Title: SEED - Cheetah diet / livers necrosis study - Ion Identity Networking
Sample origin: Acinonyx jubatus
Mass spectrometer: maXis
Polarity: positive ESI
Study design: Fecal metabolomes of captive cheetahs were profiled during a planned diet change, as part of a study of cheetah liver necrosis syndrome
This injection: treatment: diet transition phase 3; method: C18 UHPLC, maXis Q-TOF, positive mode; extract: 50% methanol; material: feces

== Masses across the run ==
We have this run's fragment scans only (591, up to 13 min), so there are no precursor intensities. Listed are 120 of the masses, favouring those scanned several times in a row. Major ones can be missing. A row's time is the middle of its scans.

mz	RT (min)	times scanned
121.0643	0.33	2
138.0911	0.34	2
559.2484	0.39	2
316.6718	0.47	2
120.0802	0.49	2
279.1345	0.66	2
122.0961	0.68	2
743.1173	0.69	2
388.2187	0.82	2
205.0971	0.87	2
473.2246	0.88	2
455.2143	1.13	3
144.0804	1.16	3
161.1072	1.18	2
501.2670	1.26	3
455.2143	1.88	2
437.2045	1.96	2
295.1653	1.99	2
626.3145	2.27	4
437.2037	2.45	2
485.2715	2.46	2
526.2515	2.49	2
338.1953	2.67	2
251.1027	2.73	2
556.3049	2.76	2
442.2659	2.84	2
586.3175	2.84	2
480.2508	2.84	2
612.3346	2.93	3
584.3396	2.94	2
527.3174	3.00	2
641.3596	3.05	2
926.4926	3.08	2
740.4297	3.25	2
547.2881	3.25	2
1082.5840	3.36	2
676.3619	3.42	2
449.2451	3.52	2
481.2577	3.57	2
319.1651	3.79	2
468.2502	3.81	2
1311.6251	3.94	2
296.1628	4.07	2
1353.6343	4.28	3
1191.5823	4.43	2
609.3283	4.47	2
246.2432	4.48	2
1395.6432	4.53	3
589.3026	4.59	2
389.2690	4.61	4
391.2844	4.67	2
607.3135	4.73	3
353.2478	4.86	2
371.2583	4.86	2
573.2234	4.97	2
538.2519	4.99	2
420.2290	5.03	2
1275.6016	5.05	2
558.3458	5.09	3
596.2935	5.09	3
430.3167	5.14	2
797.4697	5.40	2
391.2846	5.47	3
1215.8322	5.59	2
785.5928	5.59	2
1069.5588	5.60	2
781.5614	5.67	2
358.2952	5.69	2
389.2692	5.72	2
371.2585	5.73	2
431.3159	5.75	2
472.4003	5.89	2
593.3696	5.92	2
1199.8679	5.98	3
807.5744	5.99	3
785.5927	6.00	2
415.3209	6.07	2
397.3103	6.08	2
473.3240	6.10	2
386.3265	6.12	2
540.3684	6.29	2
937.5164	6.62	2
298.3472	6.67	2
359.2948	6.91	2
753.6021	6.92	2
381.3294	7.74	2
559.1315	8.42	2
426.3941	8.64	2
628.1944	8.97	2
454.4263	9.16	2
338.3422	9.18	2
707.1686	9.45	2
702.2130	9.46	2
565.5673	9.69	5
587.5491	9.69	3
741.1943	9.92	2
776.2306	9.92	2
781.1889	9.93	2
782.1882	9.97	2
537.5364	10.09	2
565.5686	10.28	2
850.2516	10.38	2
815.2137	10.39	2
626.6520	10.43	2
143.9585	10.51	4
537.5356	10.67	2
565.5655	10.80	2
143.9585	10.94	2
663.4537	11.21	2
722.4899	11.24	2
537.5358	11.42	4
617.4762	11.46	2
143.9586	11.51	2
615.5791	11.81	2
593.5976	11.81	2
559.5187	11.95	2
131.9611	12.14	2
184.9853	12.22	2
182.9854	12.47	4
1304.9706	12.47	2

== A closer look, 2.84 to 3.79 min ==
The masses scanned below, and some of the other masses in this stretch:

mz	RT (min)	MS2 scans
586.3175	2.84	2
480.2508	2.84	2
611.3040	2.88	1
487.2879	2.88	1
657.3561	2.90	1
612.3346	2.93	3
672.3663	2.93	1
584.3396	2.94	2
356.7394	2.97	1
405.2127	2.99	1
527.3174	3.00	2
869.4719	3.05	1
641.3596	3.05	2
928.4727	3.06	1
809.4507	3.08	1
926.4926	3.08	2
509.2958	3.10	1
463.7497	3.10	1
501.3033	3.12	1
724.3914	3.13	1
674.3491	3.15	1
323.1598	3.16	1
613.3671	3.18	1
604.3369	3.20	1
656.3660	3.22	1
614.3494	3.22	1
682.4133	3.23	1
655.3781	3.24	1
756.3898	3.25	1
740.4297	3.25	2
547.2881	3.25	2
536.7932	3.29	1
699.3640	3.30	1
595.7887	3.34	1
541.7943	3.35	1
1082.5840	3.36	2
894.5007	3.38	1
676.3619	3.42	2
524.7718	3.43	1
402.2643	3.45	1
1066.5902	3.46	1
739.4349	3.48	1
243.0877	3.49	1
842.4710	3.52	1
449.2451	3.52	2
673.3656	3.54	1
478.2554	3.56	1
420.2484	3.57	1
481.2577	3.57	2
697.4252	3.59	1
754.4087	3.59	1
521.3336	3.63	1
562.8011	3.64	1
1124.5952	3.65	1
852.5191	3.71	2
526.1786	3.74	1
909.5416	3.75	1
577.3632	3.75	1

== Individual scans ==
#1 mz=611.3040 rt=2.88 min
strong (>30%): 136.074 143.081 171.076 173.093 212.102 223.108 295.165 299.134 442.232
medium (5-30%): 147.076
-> C27H43N6O10+; most likely C27H42N6O10 as [M+H]+. No structure assigned. (p = 0.87). Likely class: Polypeptides.
Peaks:
136.074 C6H8N4+•
143.081 C6H11N2O2+
147.076 C5H11N2O3+
171.076 C7H11N2O3+
173.093 C10H11N3+•
212.102 C9H14N3O3+
223.108 C11H15N2O3+
442.232 C24H32N3O5+

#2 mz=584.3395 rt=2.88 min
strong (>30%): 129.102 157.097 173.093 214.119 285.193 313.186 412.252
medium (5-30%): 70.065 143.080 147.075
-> C26H46N7O8+; most likely C26H45N7O8 as [M+H]+. No structure assigned. (p = 0.95). Likely class: Polypeptides.
Peaks:
70.065 C4H8N+
129.102 C6H13N2O+
143.080 C6H11N2O2+
157.097 C7H13N2O2+

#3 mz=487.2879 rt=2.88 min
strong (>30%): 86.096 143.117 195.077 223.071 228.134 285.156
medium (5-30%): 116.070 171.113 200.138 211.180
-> C21H39N6O7+; most likely C21H38N6O7 as [M+H]+. No structure assigned. (p = 0.84).
Peaks:
86.096 C5H12N+
116.070 C5H10NO2+
143.117 C7H15N2O+
171.113 C8H15N2O2+
200.138 C9H18N3O2+
211.180 C12H23N2O+
228.134 C10H18N3O3+
285.156 C12H21N4O4+

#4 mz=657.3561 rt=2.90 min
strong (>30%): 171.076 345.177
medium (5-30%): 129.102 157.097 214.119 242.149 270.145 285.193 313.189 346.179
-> Tentative composition C28H49N8O10+. (p = 0.66).
Peaks:
129.102 C6H13N2O+
157.097 C7H13N2O2+
171.076 C7H11N2O3+
214.119 C9H16N3O3+
242.149 C11H20N3O3+

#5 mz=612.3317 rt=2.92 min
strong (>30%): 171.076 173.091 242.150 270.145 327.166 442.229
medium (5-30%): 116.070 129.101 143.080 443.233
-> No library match. No confident formula. Small ions: 173.091 C7H13N2O3+, 171.076 C7H11N2O3+, 116.070 C5H10NO2+.

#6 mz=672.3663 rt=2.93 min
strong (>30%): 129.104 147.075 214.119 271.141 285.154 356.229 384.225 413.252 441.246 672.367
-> Formula C34H47F2N7O5 ([M+H]+), rings plus double bonds: 14. No structure assigned.
Peaks:
147.075 C5H11N2O3+
214.119 C6H17FN3O4+
271.141 C8H20FN4O5+
285.154 C12H21N4O4+
672.367 C34H48F2N7O5+ (precursor)

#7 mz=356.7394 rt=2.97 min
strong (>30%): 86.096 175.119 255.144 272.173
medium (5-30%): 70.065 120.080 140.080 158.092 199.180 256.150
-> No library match. No confident formula. Small ions: 120.080 C8H10N+, 70.065 C4H8N+. Possible markers: 120.080 (phenylalanine immonium), 70.065 (proline immonium).

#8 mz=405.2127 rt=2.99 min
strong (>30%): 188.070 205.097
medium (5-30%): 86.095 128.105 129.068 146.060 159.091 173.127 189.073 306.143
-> Likely CC(C)C(N)C(=O)NC(C(=O)NC(Cc1c[nH]c2ccccc12)C(=O)O)C(C)O or a close isomer (C20H28N4O5, [M+H]+). (p = 0.72). Likely class: Polypeptides.
Peaks:
146.060 C9H8NO+
159.091 C10H11N2+
188.070 C11H10NO2+
205.097 C11H13N2O2+
306.143 C15H20N3O4+

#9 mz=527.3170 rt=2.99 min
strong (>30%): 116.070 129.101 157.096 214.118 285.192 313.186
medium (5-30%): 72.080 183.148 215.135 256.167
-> C24H43N6O7+; most likely C24H42N6O7 as [M+H]+. No structure assigned. (p = 0.88).
Ranked candidates for C24H42N6O7 [M+H]+:
CC(C)C(NC(=O)CN)C(=O)NCC(=O)NC(C(=O)NC(C(=O)N1CCCC1C(=O)O)C(C)C)C(C)C (in silico) 0.15
not listed 0.85
Peaks:
72.080 C4H10N+
116.070 C5H10NO2+
129.101 C6H13N2O+
157.096 C7H13N2O2+
183.148 C10H19N2O+
214.118 C9H16N3O3+
285.192 C13H25N4O3+
313.186 C14H25N4O4+

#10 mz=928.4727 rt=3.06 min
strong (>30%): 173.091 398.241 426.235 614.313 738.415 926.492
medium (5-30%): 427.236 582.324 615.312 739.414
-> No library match. No confident formula. Small ions: 173.091 C7H13N2O3+.

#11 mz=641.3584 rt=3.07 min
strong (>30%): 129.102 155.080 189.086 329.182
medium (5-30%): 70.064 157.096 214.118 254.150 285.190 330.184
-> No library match. No confident formula. Small ions: 129.102 C6H13N2O+.

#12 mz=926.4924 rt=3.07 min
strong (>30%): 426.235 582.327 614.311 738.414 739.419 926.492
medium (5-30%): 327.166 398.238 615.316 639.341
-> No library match. No confident formula.

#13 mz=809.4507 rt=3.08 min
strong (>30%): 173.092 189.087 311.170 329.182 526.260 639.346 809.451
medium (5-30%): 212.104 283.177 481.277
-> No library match. No confident formula. Small ions: 173.092 C7H13N2O3+.

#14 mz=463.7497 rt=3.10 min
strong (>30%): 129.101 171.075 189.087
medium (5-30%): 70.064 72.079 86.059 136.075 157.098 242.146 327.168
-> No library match. No confident formula. Small ions: 86.059 C4H8NO+.

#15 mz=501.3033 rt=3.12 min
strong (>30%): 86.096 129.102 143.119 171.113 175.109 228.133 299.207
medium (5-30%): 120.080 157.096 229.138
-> C22H41N6O7+; most likely C22H40N6O7 as [M+H]+. No structure assigned. (p = 0.92). Likely class: Polypeptides.
Peaks:
86.096 C5H12N+
120.080 C8H10N+
129.102 C6H13N2O+
157.096 C7H13N2O2+
171.113 C8H15N2O2+
228.133 C10H18N3O3+
299.207 C14H27N4O3+

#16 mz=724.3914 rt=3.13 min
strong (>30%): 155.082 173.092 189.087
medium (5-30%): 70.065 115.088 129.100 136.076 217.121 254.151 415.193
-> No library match. No confident formula. Small ions: 173.092 C7H13N2O3+, 136.076 C8H10NO+, 70.065 C4H8N+. Possible markers: 136.076 (tyrosine immonium), 70.065 (proline immonium).

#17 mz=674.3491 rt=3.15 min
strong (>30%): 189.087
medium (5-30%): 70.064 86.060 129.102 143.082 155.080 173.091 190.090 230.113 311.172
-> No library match. No confident formula. Small ions: 173.091 C7H13N2O3+, 129.102 C6H13N2O+, 86.060 C4H8NO+.

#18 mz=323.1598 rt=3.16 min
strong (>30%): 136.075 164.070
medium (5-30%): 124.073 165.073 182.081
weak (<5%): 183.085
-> Tentative composition C16H23N2O5+. (p = 0.51).
Peaks:
136.075 C8H10NO+
164.070 C9H10NO2+
182.081 C9H12NO3+

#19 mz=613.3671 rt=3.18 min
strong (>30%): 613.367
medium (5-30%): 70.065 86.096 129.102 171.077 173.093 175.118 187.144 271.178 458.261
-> C27H49N8O8+; most likely C27H48N8O8 as [M+H]+. No structure assigned. A better scan would help confirm this. (p = 0.88).
Peaks:
70.065 C4H8N+
86.096 C5H12N+
129.102 C6H13N2O+
171.077 C7H11N2O3+
173.093 C7H13N2O3+
175.118 C6H15N4O2+
187.144 C9H19N2O2+
458.261 C20H36N5O7+
613.367 C27H49N8O8+ (precursor)

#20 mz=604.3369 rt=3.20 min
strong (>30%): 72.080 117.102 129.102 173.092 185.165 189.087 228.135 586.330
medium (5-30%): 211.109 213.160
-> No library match. No confident formula. Small ions: 173.092 C7H13N2O3+, 129.102 C6H13N2O+, 117.102 C5H13N2O+, 72.080 C4H10N+.

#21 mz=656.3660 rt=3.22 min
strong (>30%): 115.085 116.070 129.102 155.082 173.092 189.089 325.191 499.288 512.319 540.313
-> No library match. No confident formula. Small ions: 173.092 C7H13N2O3+, 129.102 C6H13N2O+, 116.070 C5H10NO2+.

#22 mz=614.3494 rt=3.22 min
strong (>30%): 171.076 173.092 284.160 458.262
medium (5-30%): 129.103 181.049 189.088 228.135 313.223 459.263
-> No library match. No confident formula. Small ions: 173.092 C7H13N2O3+, 171.076 C7H11N2O3+.

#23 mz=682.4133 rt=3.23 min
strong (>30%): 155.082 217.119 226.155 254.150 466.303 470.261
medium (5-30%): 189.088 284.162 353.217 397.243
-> Tentative composition C32H56N7O9+. (p = 0.58).
Peaks:
155.082 C7H11N2O2+
189.088 C8H9N6+
226.155 C11H20N3O2+
284.162 C14H18N7+
353.217 C17H29N4O4+

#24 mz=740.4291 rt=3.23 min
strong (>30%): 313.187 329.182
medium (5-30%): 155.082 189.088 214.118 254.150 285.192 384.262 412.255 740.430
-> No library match. No confident formula. Small ions: 155.082 C7H11N2O2+.

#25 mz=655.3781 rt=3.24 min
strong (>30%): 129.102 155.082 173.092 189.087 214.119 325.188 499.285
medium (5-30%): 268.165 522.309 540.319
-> Tentative composition C29H51N8O9+. The call may need more than this one scan. (p = 0.51).
Peaks:
129.102 C6H13N2O+
173.092 C7H13N2O3+
189.087 C7H13N2O4+
214.119 C9H16N3O3+
268.165 C13H22N3O3+
325.188 C16H21N8+
499.285 C22H39N6O7+

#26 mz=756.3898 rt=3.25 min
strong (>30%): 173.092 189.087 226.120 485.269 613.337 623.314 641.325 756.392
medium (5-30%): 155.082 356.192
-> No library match. No confident formula. Small ions: 173.092 C7H13N2O3+.

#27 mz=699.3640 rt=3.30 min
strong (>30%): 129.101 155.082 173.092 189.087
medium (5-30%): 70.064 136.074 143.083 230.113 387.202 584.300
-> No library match. No confident formula. Small ions: 173.092 C7H13N2O3+.

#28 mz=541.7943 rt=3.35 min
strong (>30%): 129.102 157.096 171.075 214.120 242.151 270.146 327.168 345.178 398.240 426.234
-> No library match. No confident formula. Small ions: 157.096 C7H13N2O2+, 129.102 C6H13N2O+.

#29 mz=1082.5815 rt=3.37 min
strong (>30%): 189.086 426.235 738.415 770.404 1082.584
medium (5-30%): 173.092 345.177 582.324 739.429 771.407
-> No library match. No confident formula. Small ions: 173.092 C7H13N2O3+.

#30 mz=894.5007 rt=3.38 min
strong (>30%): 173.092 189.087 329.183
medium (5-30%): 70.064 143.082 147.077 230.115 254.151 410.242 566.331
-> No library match. No confident formula. Small ions: 143.082 C6H11N2O2+.

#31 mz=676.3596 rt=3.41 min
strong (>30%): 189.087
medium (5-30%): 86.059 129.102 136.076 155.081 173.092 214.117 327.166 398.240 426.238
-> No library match. No confident formula. Small ions: 173.092 C7H13N2O3+, 155.081 C7H11N2O2+, 136.076 C8H10NO+, 129.102 C6H13N2O+, 86.059 C4H8NO+.

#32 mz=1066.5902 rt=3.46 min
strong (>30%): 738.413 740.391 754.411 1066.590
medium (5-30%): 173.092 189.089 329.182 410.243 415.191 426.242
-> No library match. No confident formula. Small ions: 173.092 C7H13N2O3+.

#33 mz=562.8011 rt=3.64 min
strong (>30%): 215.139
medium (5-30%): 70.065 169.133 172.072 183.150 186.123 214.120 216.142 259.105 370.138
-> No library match. No confident formula. Small ions: 169.133 C9H17N2O+, 70.065 C4H8N+.

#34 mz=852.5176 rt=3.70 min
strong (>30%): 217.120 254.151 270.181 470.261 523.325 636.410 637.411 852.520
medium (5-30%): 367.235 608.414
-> Tentatively CC(C)CC(NC(=O)C(NC(=O)C1CCCN1C(=O)C(C)NC(=O)C(NC(=O)CNC(=O)C1CCCN1C(=O)C(N)C(C)C)C(C)C)C(C)O)C(=O)NC(C(=O)O)C(C)C or a related isomer (C40H69N9O11, [M+H]+). (p = 0.51).
Peaks:
217.120 C10H13N6+
270.181 C13H24N3O3+
367.235 C19H27N8+
470.261 C22H32N9O3+
852.520 C40H70N9O11+ (precursor)

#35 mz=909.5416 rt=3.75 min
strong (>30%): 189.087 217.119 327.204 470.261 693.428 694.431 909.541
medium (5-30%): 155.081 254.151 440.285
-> Tentative composition C42H73N10O12+. (p = 0.65).
Peaks:
155.081 C7H11N2O2+
217.119 C10H13N6+
254.151 C14H22O4+•
327.204 C16H23N8+
909.541 C42H73N10O12+ (precursor)

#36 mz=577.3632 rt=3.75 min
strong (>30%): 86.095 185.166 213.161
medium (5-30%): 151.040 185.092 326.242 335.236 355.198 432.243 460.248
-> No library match. No confident formula.

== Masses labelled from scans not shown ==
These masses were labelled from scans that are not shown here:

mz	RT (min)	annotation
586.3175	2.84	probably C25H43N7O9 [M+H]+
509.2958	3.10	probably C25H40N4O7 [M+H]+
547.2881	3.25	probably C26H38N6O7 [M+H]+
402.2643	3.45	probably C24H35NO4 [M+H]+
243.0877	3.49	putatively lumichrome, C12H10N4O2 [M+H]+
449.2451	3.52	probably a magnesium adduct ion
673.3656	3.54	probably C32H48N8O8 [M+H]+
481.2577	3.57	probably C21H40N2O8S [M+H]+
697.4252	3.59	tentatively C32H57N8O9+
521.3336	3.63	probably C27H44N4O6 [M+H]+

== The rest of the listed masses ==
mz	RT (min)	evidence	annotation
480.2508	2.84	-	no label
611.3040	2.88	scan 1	probably C27H42N6O10 [M+H]+
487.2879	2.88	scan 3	probably C21H38N6O7 [M+H]+
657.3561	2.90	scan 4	tentatively C28H49N8O10+
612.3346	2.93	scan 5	no label
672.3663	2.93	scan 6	probably C34H47F2N7O5 [M+H]+
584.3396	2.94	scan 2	probably C26H45N7O8 [M+H]+
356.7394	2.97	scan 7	no label
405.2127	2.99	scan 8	likely CC(C)C(N)C(=O)NC(C(=O)NC(Cc1c[nH]c2ccccc12)C(=O)O)C(C)O or an isomer, C20H28N4O5 [M+H]+
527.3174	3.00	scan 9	probably C24H42N6O7 [M+H]+
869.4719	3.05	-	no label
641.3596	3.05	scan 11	no label
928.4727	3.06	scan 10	no label
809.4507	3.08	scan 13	no label
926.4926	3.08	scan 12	no label
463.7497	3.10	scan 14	no label
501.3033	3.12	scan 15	probably C22H40N6O7 [M+H]+
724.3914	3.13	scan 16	no label
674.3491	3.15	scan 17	no label
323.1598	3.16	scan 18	tentatively C16H23N2O5+
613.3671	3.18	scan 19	probably C27H48N8O8 [M+H]+
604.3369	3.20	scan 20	no label
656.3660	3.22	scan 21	no label
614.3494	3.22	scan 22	no label
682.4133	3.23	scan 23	tentatively C32H56N7O9+
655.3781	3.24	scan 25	tentatively C29H51N8O9+
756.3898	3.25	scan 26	no label
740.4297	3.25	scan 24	no label
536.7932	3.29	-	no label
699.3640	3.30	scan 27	no label
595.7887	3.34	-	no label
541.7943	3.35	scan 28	no label
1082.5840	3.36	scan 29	no label
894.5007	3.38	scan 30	no label
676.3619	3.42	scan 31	no label
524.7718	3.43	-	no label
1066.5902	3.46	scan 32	no label
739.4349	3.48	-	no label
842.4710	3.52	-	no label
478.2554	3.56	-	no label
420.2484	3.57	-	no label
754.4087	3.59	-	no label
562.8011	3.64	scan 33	no label
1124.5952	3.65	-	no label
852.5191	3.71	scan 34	tentatively CC(C)CC(NC(=O)C(NC(=O)C1CCCN1C(=O)C(C)NC(=O)C(NC(=O)CNC(=O)C1CCCN1C(=O)C(N)C(C)C)C(C)C)C(C)O)C(=O)NC(C(=O)O)C(C)C or an isomer, C40H69N9O11 [M+H]+
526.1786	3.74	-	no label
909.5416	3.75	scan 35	tentatively C42H73N10O12+
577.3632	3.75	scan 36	no label